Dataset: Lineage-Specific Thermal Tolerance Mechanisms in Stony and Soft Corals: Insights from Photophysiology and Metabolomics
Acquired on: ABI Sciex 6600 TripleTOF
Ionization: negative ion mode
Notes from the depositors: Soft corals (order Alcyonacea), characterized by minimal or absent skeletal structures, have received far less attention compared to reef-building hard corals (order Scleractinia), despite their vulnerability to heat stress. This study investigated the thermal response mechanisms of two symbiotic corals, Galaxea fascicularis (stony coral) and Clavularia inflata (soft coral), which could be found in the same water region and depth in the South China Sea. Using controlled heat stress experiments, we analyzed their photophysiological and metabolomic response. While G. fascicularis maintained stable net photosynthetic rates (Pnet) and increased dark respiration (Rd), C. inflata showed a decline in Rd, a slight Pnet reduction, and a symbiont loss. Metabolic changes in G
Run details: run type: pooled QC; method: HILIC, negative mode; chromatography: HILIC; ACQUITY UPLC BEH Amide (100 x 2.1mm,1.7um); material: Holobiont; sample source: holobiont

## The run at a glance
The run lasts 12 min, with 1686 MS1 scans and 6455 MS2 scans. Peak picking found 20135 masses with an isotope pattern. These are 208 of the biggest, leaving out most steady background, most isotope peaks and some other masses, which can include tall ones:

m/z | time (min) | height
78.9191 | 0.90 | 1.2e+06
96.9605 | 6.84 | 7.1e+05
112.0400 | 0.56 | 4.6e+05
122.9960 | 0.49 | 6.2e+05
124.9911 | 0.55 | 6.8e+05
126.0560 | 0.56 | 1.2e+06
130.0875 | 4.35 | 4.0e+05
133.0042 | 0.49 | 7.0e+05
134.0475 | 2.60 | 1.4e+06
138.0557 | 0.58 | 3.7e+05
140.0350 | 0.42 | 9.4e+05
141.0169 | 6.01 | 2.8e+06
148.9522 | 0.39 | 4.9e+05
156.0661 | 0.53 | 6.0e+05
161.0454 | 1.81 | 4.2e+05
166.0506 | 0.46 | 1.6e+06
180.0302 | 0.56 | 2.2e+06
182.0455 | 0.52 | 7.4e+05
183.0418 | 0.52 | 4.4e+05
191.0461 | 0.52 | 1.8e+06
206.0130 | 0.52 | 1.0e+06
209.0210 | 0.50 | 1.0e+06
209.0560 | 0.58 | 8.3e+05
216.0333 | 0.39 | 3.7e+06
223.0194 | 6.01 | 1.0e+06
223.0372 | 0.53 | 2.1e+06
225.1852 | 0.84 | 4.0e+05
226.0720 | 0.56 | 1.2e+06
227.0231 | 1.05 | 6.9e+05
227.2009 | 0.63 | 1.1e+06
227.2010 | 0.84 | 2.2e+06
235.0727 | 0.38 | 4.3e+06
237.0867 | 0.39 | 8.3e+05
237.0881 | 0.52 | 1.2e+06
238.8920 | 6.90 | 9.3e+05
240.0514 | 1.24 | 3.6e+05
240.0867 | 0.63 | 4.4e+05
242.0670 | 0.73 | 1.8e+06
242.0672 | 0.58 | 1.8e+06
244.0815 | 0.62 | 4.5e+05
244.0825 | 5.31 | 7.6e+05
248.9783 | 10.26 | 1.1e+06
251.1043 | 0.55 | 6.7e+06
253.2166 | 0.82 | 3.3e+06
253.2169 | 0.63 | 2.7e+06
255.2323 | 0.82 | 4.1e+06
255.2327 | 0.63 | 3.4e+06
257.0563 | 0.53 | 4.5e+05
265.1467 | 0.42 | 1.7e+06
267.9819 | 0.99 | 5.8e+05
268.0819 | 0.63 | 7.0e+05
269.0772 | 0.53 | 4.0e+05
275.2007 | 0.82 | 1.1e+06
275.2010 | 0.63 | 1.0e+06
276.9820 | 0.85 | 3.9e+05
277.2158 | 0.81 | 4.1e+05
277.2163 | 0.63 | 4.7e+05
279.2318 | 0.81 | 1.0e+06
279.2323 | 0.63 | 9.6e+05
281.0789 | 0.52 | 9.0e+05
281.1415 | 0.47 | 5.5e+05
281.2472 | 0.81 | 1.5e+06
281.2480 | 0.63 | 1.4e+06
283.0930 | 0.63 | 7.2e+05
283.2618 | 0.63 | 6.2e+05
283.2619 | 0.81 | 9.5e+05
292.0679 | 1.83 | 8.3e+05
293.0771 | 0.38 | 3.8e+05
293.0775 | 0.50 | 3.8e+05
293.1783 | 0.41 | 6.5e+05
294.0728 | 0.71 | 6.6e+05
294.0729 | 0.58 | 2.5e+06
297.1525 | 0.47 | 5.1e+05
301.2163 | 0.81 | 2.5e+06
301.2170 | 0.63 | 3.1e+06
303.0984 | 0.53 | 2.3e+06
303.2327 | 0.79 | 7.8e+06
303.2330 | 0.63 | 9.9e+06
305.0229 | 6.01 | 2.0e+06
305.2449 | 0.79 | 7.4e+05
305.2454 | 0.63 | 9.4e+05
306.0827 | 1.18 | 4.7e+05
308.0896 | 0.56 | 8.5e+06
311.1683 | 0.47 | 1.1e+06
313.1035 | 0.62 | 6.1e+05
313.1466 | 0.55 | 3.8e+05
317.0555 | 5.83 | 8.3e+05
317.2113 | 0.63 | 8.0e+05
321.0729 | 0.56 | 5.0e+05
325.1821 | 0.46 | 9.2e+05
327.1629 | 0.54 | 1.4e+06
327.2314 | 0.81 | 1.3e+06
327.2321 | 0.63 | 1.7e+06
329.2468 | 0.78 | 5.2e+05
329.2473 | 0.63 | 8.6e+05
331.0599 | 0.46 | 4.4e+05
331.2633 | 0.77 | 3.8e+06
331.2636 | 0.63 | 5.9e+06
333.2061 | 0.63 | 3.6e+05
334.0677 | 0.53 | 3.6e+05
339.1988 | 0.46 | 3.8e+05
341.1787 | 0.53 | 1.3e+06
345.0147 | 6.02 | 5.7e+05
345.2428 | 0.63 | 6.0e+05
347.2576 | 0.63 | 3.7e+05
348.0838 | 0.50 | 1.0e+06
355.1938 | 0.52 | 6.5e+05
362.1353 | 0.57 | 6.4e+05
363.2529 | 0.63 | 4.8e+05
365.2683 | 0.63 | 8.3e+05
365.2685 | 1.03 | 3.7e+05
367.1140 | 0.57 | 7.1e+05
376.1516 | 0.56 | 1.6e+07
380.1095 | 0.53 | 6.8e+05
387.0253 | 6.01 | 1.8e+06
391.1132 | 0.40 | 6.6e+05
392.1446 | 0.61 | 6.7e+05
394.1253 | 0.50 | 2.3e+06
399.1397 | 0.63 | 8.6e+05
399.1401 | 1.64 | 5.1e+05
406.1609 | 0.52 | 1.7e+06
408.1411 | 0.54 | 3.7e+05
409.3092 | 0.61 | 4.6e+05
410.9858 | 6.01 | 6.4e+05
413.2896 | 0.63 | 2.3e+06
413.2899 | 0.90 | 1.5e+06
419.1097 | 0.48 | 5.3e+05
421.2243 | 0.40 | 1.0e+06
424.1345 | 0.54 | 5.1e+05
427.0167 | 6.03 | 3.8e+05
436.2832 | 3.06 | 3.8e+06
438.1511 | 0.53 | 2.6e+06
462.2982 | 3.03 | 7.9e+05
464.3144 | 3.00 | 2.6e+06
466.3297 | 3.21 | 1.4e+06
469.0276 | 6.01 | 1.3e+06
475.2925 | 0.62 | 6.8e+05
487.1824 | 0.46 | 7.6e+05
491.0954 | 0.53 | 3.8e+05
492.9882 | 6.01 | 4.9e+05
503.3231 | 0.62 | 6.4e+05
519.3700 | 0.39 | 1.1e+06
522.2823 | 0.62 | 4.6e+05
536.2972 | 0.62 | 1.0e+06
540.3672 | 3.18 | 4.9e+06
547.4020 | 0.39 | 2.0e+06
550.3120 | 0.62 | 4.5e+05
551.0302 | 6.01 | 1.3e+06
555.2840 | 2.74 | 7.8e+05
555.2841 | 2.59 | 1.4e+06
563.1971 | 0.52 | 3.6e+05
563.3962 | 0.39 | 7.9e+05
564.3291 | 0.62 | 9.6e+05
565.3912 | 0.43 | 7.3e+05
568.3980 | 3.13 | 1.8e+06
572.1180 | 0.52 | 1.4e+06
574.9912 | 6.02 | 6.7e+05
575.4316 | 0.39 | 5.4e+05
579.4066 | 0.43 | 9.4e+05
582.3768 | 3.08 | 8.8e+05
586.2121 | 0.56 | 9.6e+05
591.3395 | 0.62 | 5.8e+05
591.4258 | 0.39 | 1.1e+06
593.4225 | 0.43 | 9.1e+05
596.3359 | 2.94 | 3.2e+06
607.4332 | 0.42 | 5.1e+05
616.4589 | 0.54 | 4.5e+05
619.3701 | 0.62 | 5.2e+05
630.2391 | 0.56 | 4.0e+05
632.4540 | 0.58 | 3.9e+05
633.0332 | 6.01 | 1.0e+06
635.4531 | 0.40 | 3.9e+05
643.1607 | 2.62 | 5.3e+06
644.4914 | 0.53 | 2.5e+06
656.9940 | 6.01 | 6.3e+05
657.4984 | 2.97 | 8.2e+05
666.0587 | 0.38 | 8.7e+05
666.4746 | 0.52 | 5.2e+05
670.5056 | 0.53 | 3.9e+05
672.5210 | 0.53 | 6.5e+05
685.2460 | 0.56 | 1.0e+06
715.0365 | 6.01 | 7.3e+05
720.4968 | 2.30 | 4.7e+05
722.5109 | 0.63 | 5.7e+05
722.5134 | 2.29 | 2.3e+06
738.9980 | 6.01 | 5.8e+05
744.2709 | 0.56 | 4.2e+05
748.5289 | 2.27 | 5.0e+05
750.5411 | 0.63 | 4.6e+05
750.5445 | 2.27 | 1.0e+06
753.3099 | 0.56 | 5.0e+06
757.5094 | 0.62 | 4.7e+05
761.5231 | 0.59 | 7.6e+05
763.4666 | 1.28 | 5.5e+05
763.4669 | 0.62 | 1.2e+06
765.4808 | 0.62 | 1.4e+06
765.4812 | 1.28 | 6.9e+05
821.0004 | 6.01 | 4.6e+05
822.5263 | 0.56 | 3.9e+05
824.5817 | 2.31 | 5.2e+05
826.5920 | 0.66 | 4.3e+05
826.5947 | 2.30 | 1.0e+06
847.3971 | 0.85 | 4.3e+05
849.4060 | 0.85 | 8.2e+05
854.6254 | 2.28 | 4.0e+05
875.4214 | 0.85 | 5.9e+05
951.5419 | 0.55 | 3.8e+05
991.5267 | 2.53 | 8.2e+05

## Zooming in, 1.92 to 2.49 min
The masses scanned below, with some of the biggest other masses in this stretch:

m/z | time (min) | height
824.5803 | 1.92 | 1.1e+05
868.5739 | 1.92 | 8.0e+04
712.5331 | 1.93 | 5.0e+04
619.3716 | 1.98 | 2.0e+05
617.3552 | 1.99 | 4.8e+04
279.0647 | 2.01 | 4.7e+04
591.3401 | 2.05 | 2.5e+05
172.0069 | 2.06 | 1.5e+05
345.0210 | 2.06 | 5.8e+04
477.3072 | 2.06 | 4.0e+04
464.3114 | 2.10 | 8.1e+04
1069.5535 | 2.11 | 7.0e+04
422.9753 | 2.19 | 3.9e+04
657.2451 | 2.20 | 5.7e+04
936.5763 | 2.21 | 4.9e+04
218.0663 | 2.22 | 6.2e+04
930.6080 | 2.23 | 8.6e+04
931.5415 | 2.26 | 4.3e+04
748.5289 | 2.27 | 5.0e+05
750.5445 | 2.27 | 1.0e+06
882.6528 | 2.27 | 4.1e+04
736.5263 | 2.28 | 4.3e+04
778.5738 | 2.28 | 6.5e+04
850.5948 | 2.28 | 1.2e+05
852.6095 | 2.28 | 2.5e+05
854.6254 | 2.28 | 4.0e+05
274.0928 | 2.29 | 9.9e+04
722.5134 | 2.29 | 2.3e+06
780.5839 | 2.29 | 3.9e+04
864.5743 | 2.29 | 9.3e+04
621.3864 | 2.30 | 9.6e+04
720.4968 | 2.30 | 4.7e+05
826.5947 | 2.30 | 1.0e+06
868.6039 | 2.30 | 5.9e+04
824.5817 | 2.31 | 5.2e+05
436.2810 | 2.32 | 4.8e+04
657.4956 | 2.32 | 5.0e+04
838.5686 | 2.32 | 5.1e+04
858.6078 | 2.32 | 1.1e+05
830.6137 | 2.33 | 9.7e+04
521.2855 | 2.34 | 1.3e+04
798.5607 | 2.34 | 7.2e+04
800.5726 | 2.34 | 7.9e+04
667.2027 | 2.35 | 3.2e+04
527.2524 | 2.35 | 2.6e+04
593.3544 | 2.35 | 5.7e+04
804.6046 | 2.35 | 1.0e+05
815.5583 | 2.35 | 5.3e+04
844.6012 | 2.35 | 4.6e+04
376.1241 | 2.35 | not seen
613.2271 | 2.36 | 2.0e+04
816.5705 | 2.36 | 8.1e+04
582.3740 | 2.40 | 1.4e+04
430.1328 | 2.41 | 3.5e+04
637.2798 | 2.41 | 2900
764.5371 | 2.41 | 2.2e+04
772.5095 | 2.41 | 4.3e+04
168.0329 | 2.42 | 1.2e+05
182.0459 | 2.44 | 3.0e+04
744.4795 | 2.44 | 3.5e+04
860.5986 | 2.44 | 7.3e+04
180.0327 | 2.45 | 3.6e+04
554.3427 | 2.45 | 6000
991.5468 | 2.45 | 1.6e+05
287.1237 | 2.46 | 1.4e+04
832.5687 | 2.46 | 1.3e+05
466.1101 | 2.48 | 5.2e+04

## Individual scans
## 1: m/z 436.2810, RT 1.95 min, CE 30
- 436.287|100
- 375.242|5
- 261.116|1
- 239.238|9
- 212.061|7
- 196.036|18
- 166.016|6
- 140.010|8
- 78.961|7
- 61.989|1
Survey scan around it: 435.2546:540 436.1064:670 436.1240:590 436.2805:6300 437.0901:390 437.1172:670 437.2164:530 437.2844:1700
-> Composition C21H43NO6P-; not identified further. Class: Glycerophospholipids.
Assigned peaks: 140.010 C2H7NO4P-; 196.036 C5H11NO5P-; 239.238 C16H31O-; 436.287 C21H43NO6P- (precursor)

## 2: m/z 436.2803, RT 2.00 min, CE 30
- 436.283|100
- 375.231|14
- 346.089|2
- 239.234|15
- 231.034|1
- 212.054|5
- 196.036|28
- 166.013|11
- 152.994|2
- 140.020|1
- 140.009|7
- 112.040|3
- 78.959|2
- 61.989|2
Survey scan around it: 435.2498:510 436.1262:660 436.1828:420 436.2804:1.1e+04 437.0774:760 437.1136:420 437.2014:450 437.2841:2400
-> Composition C21H43NO6P-; not identified further.

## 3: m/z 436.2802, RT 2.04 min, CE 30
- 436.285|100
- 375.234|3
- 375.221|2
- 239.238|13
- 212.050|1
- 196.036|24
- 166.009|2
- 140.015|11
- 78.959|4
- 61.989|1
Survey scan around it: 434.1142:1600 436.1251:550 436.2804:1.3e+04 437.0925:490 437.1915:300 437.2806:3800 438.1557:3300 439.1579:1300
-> Composition C21H43NO6P-; not identified further. Class: Glycerophospholipids.
Assigned peaks: 78.959 O3P-; 196.036 C5H11NO5P-; 239.238 C16H31O-; 436.285 C21H43NO6P- (precursor)

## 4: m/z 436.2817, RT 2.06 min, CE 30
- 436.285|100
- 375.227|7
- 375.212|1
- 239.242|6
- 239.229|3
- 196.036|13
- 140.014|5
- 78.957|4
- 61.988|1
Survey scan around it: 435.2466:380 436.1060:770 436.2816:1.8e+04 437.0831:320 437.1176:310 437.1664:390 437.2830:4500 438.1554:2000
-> Composition C21H43NO6P-; not identified further. Class: Glycerophospholipids.
Assigned peaks: 196.036 C5H11NO5P-; 375.227 C19H36O5P- loss of C2H7NO; 436.285 C21H43NO6P- (precursor)

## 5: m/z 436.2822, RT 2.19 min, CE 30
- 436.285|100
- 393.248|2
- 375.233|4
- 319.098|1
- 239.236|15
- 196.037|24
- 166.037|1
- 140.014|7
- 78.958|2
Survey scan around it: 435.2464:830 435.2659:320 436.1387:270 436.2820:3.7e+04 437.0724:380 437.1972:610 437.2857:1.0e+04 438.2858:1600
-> Composition C21H43NO6P-; not identified further. Class: Glycerophospholipids.
Assigned peaks: 78.958 O3P-; 196.037 C5H11NO5P-; 239.236 C16H31O-; 375.233 C19H36O5P- loss of C2H7NO; 436.285 C21H43NO6P- (precursor)

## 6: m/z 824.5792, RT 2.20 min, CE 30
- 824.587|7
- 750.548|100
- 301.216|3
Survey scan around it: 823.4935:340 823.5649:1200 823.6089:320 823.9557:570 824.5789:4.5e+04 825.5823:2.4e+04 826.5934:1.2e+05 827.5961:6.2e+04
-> Composition C46H83NO9P-; not identified further. Class: Glycerophospholipids.

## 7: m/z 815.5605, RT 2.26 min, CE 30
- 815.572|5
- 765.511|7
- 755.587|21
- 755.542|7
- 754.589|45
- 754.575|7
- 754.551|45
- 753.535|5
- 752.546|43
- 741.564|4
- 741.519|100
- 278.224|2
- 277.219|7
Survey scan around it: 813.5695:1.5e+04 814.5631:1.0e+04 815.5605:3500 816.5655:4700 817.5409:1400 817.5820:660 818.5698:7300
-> Best ion formula, uncertain: C44H81NO10P-. What was isolated is the M+1 isotope of that ion.

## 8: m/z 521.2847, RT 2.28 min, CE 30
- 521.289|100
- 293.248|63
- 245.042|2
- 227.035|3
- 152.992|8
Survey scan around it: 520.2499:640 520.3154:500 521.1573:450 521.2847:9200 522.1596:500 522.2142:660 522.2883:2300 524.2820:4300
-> Ion C25H46O9P-, likely [M-H]- of C25H47O9P; structure open. Class: Glycerophospholipids.
Assigned peaks: 227.035 C13H7O4-; 293.248 C19H33O2-; 521.289 C25H46O9P- (precursor)

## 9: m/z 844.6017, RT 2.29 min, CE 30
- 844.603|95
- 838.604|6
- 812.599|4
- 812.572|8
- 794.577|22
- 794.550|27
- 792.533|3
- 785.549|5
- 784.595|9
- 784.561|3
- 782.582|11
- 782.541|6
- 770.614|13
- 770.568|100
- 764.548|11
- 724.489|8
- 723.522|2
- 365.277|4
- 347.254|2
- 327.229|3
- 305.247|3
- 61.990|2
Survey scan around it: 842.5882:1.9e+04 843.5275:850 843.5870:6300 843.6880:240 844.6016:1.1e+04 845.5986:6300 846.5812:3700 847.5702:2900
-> Best ion formula, uncertain: C46H87NO10P-. Class: Glycerophospholipids.
Assigned peaks: 764.548 C40H79NO10P- loss of C6H8; 770.568 C43H81NO8P- loss of C3H6O2; 844.603 C46H87NO10P- (precursor)

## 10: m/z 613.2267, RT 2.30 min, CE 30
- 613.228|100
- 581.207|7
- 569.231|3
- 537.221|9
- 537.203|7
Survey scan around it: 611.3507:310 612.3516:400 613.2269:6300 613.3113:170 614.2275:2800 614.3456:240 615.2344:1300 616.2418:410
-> Best ion formula, uncertain: C31H32F3N4O6-.

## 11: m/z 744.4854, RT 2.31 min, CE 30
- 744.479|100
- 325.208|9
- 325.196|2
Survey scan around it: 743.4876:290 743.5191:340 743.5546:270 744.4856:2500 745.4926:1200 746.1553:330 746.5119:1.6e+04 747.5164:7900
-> Composition C39H71NO10P-; not identified further. Class: Glycerophospholipids. This scan alone may not settle the call.

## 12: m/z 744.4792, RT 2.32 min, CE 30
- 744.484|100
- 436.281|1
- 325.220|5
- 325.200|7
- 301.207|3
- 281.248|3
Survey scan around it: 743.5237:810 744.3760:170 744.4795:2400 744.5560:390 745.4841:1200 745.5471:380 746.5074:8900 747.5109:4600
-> Best ion formula, uncertain: C39H71NO10P-. This scan alone may not settle the call.
Structure candidates for C39H72NO10P [M-H]-, most likely first: CCCCCCCCCCCCCCC=COC(COC(=O)CC=CCC1C(O)CC(O)C1C=CC(O)CCCCC)COP(=O)(O)OCCN (0.27); CCCCCCCCCCCCCCC=COCC(COP(=O)(O)OCCN)OC(=O)CC=CCC1C(O)CC(O)C1C=CC(O)CCCCC (0.06); none of these (0.67)
Assigned peaks: 281.248 C18H33O2-; 325.200 C18H29O5-; 325.220 C22H29O2-; 436.281 C21H43NO6P-; 744.484 C39H71NO10P- (precursor)

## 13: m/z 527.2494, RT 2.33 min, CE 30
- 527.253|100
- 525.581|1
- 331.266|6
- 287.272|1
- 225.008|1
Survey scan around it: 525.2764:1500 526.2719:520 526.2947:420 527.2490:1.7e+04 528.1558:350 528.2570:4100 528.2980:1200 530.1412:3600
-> A weak lead: SQMG 14:0, C23H44O11S, [M-H]-. This scan alone may not settle the call.
Assigned peaks: 225.008 C6H9O7S-; 287.272 C21H35-; 527.253 C23H43O11S- (precursor)

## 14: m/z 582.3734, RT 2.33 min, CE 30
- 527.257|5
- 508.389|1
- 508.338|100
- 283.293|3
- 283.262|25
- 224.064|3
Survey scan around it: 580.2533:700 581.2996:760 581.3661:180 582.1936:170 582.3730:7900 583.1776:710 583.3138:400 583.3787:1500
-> Likely the lipid LPC 18:0 (C26H54NO7P, [M+CH3COO]-).
Assigned peaks: 283.262 C18H35O2-; 508.338 C25H51NO7P- loss of C3H6O2

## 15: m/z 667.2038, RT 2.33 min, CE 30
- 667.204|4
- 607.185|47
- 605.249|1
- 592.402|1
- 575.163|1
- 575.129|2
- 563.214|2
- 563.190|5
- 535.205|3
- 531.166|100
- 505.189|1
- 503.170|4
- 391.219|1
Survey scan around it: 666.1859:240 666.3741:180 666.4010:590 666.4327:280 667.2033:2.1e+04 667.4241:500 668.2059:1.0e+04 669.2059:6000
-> Best ion formula, uncertain: C34H35O14-.
Assigned peaks: 531.166 C30H27O9-; 563.190 C31H31O10-; 607.185 C32H31O12- loss of C2H4O2; 667.204 C34H35O14- (precursor)

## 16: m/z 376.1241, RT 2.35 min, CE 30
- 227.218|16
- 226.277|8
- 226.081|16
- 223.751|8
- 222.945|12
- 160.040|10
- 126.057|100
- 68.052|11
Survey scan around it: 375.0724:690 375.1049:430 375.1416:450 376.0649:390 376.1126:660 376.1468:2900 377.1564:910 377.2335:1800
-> Fragments with one fitting formula: 126.057 C6H8NO2-, 68.052 C4H6N-. No formula scored well. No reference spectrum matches.

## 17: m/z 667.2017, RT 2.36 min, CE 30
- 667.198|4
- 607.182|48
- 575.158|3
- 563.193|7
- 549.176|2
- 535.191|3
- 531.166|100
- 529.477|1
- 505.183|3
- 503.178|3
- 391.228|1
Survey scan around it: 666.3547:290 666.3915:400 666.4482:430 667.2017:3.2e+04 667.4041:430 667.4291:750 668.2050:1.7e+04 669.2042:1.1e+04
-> Best ion formula, uncertain: C34H35O14-.
Assigned peaks: 531.166 C30H27O9-; 563.193 C31H31O10-; 607.182 C32H31O12- loss of C2H4O2; 667.198 C34H35O14- (precursor)

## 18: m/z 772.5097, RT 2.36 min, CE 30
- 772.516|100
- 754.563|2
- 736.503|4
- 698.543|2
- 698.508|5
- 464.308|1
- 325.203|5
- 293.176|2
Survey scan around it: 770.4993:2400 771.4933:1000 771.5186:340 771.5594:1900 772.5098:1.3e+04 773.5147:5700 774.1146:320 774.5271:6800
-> [M-H]- of C41H76NO10P; a weak lead is CCCCCCCCCCCCCCCCC=COCC(COP(=O)(O)OCCN)OC(=O)CC=CCC1C(O)CC(O)C1C=CC(O)CCCCC or something close to it. Class: Glycerophospholipids. This scan alone may not settle the call.
Structure candidates for C41H76NO10P [M-H]-, most likely first: CCCCCCCCCCCCCCCCC=COCC(COP(=O)(O)OCCN)OC(=O)CC=CCC1C(O)CC(O)C1C=CC(O)CCCCC (0.32); CCCCCCCCCCCCCCCCC=COC(COC(=O)CC=CCC1C(O)CC(O)C1C=CC(O)CCCCC)COP(=O)(O)OCCN (0.22); none of these (0.46)
Assigned peaks: 293.176 C17H25O4-; 325.203 C18H29O5-; 698.508 C39H73NO7P- loss of C2H2O3; 772.516 C41H75NO10P- (precursor)

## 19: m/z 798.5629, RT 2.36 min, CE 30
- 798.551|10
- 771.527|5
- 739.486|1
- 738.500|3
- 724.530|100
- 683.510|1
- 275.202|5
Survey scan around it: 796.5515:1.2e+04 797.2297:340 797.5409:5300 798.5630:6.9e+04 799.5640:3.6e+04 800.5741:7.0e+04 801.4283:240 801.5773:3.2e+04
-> Composition C44H81NO9P-; not identified further. Class: Glycerophospholipids.
Assigned peaks: 275.202 C18H27O2-

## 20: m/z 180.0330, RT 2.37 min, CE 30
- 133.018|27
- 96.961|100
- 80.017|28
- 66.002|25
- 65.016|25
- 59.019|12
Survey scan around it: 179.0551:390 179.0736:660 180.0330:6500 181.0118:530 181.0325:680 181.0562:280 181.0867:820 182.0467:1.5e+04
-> Best ion formula, uncertain: C5H10NO4S-.
Assigned peaks: 80.017 CH6NOS-; 96.961 HO4S- loss of C5H9N

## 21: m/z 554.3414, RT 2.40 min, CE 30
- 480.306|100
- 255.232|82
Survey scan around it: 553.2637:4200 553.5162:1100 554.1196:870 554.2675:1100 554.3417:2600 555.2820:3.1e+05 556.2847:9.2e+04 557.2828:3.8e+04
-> Best ion formula, uncertain: C26H53NO9P-. Class: Glycerophospholipids.
Assigned peaks: 255.232 C16H31O2-; 480.306 C23H47NO7P- loss of C3H6O2

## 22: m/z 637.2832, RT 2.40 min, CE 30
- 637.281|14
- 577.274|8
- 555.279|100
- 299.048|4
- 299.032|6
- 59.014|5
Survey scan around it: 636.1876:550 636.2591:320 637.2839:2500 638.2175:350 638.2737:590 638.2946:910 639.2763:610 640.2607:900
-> Fragments with one fitting formula: 59.014 C2H3O2-. Tentative formulas, best first: C25H50O16P- 0.26. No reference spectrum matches.

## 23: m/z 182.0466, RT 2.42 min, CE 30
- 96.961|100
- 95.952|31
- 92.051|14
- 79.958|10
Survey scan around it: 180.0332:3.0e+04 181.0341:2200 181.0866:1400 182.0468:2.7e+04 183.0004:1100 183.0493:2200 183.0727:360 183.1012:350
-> Best ion formula, uncertain: C5H12NO4S-.
Assigned peaks: 96.961 HO4S- loss of C5H11N

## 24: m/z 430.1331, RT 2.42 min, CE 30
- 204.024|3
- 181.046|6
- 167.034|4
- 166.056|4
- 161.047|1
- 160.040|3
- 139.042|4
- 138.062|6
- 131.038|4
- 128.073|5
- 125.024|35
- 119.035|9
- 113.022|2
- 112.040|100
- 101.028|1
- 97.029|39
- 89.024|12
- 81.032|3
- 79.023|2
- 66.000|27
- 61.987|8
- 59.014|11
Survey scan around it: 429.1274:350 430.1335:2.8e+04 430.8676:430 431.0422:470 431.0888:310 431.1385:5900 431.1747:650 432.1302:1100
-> Fragments with one fitting formula: 89.024 C3H5O3-, 59.014 C2H3O2-. No formula scored well. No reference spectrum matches.

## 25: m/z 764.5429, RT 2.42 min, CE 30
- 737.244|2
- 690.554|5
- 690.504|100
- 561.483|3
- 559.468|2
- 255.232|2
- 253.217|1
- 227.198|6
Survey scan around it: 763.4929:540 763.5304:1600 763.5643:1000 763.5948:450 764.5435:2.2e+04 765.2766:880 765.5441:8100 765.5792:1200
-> Lipid PC 30:0 (C38H76NO8P, [M+CH3COO]-); chains and positions are not fixed.
Assigned peaks: 690.504 C37H73NO8P- loss of C3H6O2

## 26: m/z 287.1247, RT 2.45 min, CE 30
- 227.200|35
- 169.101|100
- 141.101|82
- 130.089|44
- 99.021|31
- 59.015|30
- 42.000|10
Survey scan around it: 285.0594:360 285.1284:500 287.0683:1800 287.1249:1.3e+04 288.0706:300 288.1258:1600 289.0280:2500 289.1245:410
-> Best ion formula, uncertain: C12H19N2O6-. This scan alone may not settle the call. Much of the strong signal is not assigned to this ion.

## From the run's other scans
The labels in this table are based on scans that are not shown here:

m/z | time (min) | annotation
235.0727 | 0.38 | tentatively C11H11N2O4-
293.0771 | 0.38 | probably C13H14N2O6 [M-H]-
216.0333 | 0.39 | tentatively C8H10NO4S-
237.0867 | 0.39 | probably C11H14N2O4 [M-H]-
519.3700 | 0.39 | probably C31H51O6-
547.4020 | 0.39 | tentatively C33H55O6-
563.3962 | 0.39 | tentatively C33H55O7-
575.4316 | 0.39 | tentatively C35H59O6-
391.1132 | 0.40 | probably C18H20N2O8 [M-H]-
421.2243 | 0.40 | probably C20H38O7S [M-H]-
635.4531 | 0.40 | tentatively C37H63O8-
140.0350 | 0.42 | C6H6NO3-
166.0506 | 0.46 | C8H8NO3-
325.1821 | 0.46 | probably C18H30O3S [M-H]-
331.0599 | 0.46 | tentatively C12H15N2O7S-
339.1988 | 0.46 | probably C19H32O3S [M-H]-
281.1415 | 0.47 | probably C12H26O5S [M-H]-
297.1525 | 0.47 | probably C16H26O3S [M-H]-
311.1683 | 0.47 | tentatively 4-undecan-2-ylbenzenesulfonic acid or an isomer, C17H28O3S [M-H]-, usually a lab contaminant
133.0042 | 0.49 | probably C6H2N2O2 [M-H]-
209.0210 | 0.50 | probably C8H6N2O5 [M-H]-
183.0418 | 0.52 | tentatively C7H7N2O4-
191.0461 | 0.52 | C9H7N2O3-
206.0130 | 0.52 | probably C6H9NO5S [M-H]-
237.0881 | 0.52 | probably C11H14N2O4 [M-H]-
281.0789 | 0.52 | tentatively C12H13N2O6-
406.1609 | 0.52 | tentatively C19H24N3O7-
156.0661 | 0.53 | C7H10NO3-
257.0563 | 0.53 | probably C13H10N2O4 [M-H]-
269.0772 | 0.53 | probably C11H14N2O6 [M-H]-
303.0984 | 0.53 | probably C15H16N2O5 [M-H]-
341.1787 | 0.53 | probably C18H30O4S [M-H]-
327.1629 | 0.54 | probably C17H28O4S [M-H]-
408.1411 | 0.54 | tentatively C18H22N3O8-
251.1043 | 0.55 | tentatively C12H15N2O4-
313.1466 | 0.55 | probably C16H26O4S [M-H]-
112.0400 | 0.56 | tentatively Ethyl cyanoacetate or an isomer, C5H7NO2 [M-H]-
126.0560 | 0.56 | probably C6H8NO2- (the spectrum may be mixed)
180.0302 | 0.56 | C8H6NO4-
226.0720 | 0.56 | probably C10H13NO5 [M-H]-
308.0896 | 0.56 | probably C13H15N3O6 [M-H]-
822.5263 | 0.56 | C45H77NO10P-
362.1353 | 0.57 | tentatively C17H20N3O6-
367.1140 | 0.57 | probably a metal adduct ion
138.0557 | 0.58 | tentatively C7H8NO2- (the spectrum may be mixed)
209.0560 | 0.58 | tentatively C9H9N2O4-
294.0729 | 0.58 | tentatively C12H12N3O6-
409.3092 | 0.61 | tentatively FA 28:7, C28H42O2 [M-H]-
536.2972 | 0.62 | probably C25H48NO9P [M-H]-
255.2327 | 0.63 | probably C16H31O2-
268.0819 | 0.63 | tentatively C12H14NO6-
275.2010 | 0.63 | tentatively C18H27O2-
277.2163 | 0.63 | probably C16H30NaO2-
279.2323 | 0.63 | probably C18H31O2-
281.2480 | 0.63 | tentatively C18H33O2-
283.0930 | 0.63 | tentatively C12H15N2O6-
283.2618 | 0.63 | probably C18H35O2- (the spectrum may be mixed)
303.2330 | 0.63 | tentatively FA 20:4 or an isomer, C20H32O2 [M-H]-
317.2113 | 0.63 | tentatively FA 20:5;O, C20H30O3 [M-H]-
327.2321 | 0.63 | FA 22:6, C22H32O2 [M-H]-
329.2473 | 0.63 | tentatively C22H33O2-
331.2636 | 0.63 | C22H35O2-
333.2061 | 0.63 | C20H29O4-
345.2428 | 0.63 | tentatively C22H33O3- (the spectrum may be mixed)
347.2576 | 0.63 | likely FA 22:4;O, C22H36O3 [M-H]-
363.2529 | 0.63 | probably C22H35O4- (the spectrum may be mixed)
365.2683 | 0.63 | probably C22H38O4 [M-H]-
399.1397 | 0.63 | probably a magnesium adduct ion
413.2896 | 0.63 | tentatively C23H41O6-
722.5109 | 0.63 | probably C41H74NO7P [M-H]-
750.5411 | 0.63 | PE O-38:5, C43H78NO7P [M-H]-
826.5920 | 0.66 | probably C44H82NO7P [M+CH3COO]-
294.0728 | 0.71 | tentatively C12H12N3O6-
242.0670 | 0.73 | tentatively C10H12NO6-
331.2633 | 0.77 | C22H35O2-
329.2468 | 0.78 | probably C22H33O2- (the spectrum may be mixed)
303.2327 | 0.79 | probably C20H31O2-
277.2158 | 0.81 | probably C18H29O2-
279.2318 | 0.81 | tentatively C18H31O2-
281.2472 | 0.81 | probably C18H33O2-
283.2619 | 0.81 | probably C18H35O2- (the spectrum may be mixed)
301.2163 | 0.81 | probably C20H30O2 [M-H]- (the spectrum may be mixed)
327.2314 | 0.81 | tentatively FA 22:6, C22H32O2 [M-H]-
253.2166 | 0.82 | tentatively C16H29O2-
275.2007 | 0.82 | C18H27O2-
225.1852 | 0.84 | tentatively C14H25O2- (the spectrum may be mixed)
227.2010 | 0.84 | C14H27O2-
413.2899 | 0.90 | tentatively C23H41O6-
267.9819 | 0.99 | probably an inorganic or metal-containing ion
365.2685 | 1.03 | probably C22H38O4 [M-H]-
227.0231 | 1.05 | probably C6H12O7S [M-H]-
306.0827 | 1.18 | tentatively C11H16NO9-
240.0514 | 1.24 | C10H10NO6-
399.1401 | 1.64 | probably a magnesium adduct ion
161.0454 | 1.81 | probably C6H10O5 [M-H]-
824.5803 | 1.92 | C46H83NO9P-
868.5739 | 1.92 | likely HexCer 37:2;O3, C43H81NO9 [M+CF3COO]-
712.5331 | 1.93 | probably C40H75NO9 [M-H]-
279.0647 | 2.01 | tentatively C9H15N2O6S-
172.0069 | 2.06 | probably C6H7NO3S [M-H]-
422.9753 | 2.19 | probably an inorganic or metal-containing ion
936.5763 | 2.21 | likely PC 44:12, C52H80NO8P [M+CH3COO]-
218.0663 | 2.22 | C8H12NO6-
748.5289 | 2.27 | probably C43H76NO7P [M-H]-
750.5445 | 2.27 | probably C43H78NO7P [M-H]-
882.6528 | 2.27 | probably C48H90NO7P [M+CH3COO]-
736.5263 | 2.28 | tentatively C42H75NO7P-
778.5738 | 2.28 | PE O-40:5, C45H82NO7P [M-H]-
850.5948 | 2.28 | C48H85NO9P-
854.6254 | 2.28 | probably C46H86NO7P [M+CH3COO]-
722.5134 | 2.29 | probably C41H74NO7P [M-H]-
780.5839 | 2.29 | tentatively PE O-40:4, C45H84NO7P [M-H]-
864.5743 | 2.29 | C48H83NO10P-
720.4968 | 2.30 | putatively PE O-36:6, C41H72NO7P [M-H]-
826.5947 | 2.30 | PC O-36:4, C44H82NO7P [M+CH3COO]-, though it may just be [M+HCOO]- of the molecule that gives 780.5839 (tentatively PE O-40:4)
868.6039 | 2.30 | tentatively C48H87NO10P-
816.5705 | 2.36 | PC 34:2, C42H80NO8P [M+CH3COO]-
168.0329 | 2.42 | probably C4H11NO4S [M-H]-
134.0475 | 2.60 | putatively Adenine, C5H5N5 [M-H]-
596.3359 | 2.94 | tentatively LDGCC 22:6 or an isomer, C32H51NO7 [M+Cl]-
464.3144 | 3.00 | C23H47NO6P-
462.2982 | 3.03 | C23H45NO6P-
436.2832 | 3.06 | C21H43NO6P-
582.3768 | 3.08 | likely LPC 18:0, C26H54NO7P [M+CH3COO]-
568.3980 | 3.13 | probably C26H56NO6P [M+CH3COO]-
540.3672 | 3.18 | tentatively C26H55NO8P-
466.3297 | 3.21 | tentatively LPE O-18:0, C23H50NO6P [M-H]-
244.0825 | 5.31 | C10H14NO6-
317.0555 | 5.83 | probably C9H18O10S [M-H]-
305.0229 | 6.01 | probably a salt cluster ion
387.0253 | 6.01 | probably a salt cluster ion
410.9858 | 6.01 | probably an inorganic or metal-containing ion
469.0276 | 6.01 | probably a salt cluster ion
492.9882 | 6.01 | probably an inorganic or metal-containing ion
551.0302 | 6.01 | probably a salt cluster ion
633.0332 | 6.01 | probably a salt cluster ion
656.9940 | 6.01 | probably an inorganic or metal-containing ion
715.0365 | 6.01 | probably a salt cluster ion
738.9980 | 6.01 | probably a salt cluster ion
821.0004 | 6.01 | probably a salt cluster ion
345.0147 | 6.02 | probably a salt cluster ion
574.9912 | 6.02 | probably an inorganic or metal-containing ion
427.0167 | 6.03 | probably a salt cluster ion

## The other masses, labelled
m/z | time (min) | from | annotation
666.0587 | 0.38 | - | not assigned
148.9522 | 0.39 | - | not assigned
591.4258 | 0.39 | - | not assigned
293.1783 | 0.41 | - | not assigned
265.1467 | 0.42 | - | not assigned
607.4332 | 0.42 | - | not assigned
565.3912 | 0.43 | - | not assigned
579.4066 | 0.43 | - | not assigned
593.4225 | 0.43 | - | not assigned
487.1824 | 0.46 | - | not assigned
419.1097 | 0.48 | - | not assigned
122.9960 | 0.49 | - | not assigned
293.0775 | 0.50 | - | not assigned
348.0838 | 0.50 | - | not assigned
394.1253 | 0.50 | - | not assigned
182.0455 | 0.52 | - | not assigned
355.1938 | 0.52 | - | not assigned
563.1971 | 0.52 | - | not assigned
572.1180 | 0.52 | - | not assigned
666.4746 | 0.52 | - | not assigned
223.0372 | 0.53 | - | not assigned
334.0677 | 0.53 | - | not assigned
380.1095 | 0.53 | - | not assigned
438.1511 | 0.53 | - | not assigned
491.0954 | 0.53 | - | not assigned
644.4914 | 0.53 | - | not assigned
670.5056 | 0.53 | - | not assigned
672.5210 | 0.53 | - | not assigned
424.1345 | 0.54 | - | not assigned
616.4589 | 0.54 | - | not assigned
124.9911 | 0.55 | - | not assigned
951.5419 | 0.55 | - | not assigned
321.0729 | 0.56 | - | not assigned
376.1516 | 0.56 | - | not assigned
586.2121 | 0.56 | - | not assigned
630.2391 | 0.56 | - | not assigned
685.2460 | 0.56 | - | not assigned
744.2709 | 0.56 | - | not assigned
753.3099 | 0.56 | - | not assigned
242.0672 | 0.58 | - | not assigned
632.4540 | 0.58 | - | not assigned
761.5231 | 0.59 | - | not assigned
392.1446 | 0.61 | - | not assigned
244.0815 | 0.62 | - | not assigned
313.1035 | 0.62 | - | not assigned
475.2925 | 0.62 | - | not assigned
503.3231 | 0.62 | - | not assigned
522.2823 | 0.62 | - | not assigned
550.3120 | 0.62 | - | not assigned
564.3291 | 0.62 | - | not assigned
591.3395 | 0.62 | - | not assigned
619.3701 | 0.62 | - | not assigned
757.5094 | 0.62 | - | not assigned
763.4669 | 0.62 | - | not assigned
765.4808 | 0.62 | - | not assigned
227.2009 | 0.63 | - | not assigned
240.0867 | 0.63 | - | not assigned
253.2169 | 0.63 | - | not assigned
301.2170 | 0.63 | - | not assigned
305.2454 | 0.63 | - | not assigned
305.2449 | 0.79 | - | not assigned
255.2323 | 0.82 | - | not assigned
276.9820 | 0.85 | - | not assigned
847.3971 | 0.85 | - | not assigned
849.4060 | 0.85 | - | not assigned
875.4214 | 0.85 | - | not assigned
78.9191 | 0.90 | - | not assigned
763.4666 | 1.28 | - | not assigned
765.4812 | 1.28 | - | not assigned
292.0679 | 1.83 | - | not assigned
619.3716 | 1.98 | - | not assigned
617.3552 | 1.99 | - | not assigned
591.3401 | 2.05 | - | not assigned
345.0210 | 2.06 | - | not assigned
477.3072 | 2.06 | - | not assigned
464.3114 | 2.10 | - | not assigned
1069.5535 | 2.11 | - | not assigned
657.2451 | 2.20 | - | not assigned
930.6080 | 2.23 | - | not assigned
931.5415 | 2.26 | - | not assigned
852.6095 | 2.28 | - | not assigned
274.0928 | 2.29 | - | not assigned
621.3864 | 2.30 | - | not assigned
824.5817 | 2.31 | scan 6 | C46H83NO9P-
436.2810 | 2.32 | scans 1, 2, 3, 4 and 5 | C21H43NO6P-
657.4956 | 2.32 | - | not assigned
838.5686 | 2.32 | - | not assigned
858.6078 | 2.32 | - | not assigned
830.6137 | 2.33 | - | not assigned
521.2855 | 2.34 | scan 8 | probably C25H47O9P [M-H]-
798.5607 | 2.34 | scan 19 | C44H81NO9P-
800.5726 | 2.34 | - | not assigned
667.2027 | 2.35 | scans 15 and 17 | tentatively C34H35O14-
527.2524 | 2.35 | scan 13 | tentatively SQMG 14:0, C23H44O11S [M-H]-
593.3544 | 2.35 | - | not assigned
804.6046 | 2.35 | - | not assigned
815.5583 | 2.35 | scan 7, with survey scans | probably an isotope peak of 812.5469
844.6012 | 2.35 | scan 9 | tentatively C46H87NO10P-
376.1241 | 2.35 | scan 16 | not assigned
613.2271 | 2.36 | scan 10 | tentatively C31H32F3N4O6-
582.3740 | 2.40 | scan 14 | likely LPC 18:0, C26H54NO7P [M+CH3COO]-
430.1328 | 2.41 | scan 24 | not assigned
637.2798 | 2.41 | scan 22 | not assigned
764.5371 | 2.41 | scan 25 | PC 30:0, C38H76NO8P [M+CH3COO]-
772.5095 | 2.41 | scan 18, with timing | tentatively CCCCCCCCCCCCCCCCC=COCC(COP(=O)(O)OCCN)OC(=O)CC=CCC1C(O)CC(O)C1C=CC(O)CCCCC or an isomer, C41H76NO10P [M-H]-, though it may just be [M-H+HCOONa]- of the molecule that gives 764.5371 (PC 30:0)
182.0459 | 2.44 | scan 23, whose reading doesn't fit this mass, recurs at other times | not assigned (perhaps background, or a peak's tail)
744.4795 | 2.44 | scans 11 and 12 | probably C39H71NO10P-
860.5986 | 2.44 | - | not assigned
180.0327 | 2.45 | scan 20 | tentatively C5H10NO4S-
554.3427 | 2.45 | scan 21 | tentatively C26H53NO9P-
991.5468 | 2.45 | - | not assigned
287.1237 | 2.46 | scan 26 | tentatively C12H19N2O6- (the spectrum may be mixed)
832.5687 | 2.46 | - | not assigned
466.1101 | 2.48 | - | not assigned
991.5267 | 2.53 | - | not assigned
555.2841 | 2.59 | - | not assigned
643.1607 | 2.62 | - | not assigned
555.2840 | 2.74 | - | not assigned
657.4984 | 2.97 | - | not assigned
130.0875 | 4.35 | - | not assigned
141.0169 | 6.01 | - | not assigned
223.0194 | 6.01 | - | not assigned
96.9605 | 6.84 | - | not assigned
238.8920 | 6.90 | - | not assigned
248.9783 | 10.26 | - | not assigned